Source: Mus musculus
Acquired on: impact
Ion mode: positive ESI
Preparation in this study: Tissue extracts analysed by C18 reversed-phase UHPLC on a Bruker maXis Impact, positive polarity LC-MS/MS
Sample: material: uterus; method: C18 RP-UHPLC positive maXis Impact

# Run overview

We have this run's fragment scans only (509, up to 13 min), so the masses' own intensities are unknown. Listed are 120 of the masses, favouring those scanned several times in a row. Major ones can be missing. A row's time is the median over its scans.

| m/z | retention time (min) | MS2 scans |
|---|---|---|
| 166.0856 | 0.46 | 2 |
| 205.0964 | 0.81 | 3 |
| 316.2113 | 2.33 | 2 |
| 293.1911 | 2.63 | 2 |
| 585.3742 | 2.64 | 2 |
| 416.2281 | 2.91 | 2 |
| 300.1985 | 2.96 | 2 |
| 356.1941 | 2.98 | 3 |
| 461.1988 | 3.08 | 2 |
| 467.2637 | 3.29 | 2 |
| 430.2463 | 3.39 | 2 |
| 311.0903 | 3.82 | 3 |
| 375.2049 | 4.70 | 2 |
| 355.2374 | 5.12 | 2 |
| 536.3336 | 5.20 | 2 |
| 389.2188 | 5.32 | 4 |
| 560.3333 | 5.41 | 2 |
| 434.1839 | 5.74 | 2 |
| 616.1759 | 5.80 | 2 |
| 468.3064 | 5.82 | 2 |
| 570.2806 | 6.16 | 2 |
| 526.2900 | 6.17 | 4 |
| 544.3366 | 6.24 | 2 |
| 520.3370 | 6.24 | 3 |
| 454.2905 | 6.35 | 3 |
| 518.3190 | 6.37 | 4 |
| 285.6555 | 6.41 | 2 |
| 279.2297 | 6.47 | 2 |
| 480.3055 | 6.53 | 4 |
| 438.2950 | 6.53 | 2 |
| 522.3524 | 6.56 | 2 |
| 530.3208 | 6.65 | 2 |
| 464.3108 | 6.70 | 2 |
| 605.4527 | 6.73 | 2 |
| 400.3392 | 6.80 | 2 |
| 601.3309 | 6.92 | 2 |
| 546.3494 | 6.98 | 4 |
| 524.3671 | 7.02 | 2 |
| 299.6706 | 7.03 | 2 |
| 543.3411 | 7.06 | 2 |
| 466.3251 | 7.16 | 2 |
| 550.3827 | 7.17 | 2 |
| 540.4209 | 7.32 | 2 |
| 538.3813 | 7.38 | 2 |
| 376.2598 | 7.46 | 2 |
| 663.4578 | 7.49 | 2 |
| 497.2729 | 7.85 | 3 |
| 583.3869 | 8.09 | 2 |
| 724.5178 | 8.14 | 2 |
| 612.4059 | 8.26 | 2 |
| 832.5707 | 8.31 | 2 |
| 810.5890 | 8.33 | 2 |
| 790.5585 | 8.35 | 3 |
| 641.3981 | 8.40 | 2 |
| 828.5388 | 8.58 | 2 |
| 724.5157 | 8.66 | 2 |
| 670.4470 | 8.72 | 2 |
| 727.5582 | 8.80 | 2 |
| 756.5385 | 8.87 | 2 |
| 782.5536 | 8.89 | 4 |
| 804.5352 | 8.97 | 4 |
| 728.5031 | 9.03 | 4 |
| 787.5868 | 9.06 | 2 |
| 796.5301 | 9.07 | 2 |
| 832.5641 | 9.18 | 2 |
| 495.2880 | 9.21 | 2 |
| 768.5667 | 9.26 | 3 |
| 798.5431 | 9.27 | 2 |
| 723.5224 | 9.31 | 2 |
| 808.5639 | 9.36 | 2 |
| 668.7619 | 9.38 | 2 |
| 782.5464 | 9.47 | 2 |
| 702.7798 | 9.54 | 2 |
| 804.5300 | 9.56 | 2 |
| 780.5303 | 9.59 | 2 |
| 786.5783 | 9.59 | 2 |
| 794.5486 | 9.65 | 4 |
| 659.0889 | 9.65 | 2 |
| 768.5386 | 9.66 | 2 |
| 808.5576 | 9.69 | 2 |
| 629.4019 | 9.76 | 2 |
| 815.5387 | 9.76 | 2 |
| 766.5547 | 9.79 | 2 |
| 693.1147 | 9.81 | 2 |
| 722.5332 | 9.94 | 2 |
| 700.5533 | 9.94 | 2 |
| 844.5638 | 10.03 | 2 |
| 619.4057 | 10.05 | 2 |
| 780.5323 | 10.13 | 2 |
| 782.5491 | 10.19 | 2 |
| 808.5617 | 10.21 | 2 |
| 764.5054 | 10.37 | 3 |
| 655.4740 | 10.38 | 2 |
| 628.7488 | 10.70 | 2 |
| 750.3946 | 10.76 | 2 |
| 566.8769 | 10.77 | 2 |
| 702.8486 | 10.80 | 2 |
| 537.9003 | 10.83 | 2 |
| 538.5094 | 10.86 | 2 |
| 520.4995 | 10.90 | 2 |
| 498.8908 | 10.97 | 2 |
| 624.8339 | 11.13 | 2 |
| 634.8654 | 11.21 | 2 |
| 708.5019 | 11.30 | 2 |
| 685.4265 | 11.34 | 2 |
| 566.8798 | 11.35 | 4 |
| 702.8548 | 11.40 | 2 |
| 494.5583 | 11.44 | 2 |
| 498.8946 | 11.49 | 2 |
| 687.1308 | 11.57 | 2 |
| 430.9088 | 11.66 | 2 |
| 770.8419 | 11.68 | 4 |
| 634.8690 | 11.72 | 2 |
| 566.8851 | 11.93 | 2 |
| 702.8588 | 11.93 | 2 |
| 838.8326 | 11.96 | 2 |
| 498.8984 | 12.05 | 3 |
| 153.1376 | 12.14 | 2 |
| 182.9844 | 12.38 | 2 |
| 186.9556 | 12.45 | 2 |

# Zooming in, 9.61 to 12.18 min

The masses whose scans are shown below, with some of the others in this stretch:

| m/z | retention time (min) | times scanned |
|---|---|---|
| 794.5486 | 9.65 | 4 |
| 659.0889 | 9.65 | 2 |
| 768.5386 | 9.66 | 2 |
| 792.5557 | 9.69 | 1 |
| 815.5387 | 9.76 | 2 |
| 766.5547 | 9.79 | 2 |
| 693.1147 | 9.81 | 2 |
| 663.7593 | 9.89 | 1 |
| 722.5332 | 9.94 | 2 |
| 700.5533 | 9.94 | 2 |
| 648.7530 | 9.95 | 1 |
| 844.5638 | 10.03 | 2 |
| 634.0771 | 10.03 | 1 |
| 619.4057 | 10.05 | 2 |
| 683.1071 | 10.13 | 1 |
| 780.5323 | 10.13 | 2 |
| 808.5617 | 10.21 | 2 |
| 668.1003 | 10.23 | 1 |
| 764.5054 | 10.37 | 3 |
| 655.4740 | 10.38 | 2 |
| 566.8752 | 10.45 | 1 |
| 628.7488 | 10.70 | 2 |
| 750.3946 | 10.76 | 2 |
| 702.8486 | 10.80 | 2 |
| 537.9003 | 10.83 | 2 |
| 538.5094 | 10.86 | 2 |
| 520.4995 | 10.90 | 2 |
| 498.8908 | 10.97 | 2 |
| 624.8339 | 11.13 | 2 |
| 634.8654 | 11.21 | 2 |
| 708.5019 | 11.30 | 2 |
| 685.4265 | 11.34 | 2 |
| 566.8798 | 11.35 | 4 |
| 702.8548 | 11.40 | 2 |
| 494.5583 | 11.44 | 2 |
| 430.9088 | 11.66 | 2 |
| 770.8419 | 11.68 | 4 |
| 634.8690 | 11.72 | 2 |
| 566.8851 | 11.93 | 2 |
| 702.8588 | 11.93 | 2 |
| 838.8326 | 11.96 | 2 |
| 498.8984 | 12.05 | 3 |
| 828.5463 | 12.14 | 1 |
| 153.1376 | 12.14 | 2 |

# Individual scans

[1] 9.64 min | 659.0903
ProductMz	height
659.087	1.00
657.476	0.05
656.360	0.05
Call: Reads as inorganic or metal-containing ion. This scan alone may not settle the call. Estimated probability 0.77.

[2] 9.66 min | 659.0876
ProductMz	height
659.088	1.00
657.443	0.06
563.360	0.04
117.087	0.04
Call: Reads as inorganic or metal-containing ion. This scan alone may not settle the call. Estimated probability 0.78.

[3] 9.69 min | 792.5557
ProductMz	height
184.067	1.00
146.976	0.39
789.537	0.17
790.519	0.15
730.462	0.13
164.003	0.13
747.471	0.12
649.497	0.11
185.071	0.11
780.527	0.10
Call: Ion formula probably C45H79NO8P+. This scan alone may not settle the call. Much of the strong signal is not assigned to this ion.

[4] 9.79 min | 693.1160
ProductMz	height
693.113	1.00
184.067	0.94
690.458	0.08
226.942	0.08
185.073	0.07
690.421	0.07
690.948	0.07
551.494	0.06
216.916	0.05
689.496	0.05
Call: Reads as inorganic or metal-containing ion. This scan alone may not settle the call. Estimated probability 0.78.

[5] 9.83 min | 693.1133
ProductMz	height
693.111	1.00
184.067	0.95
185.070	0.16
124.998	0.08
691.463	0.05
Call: Reads as inorganic or metal-containing ion. This scan alone may not settle the call. Estimated probability 0.77.

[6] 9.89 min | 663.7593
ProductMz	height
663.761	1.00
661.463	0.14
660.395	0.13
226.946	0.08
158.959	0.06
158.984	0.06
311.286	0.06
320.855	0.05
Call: Reads as inorganic or metal-containing ion. This scan alone may not settle the call. Estimated probability 0.78.

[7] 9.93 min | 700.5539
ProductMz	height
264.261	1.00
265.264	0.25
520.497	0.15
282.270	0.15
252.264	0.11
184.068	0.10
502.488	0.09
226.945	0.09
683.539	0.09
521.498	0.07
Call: C39H68F2N9+ fits the precursor's mass; [M+H]+ of C39H67F2N9. Structure not assigned.
Peak formulas, by exact mass: 264.261: C9H30N9+; 502.488: C30H62F2N3+; 520.497: C33H63FN3+; 521.498: C29H61N8+

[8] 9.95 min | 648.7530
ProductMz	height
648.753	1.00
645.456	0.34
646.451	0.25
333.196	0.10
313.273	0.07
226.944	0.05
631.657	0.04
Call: Reads as inorganic or metal-containing ion. This scan alone may not settle the call. Estimated probability 0.78.

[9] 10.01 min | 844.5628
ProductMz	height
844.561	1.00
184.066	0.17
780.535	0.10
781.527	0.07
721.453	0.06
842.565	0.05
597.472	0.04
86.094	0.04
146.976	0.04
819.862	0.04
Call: Ion formula probably C45H83NO11P+. This scan alone may not settle the call.

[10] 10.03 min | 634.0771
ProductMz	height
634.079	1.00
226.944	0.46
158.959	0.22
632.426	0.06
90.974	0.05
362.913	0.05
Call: Reads as inorganic or metal-containing ion. Estimated probability 0.80.

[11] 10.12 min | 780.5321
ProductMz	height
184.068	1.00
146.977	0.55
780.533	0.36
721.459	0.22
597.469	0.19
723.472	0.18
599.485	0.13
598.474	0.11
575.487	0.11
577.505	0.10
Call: Precursor loses C3H9N to 721.459.

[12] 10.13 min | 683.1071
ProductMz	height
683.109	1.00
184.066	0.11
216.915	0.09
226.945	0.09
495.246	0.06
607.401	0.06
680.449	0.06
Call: Reads as inorganic or metal-containing ion. This scan alone may not settle the call. Estimated probability 0.60.

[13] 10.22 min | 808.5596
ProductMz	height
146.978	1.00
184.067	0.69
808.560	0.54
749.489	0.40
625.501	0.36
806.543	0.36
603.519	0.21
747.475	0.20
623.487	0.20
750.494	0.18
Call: Precursor loses C3H9N to 749.489.

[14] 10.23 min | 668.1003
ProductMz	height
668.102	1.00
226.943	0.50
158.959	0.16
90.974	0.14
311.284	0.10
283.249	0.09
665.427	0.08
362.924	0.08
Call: Reads as inorganic or metal-containing ion. This scan alone may not settle the call. Estimated probability 0.78.

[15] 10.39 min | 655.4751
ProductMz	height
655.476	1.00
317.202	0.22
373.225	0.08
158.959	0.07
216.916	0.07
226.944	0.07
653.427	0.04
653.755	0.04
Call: Formula candidates: C34H69N2NaO6P+ 0.09.

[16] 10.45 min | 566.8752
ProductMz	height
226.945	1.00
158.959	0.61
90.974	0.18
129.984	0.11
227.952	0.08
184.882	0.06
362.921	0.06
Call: Reads as inorganic or metal-containing ion. Estimated probability 0.80.

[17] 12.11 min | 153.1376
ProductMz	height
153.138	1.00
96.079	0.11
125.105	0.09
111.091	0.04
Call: Composition C9H17N2+; not identified further. Estimated probability 1.00. Likely class: Azepanes.
Peak formulas, by exact mass: 96.079: C6H10N+ (loss of C3H7N); 111.091: C6H11N2+ (loss of C3H6); 153.138: C9H17N2+ (precursor)

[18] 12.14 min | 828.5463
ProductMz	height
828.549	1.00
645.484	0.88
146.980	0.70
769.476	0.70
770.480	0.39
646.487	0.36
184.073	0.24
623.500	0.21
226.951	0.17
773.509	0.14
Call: Composition C46H80NNaO8P+; not identified further. Estimated probability 0.98. Likely class: Glycerophospholipids.
Peak formulas, by exact mass: 146.980: C2H5NaO4P+; 769.476: C43H71NaO8P+ (loss of C3H9N); 828.549: C46H80NNaO8P+ (precursor)

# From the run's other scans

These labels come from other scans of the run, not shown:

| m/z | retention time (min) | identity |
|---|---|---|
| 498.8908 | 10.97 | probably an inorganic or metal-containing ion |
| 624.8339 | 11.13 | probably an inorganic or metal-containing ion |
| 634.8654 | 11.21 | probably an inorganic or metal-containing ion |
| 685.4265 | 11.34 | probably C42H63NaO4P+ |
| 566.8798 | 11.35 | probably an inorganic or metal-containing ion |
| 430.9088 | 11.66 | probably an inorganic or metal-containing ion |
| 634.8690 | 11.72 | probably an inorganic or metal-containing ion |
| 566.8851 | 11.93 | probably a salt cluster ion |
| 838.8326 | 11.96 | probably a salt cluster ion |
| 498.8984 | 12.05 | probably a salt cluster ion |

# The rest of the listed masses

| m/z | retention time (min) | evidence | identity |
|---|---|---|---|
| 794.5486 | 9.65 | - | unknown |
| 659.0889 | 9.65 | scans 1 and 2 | probably an inorganic or metal-containing ion |
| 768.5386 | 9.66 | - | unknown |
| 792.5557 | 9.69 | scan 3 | tentatively C45H79NO8P+ (the spectrum may be mixed) |
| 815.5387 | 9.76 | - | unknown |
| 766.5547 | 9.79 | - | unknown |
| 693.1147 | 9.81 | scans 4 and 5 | probably an inorganic or metal-containing ion |
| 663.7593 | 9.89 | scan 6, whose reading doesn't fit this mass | unknown |
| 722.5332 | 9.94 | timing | probably [M+Na]+ of the molecule that gives 700.5533 (C39H67F2N9) |
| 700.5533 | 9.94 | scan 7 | probably C39H67F2N9 [M+H]+ |
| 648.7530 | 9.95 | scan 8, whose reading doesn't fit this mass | unknown |
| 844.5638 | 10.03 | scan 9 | tentatively C45H83NO11P+ |
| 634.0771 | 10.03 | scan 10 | probably an inorganic or metal-containing ion |
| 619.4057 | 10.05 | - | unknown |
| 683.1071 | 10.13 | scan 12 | probably an inorganic or metal-containing ion |
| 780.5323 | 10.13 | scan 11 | unknown |
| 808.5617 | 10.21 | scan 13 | unknown |
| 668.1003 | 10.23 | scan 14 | probably an inorganic or metal-containing ion |
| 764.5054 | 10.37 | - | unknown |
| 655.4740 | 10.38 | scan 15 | unknown |
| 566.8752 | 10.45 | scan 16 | probably an inorganic or metal-containing ion |
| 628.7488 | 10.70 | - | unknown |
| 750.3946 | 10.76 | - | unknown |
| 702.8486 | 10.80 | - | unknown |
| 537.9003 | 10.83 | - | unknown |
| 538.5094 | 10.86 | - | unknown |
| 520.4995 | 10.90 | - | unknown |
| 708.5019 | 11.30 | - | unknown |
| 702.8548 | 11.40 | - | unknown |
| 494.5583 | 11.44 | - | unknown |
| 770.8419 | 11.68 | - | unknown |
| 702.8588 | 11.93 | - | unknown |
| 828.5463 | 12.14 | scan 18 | C46H80NNaO8P+ |
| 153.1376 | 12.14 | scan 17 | C9H17N2+ |

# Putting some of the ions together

- At 9.94 min, 2 masses probably come from one molecule, C39H67F2N9: 700.5533 [M+H]+ and 722.5332 [M+Na]+.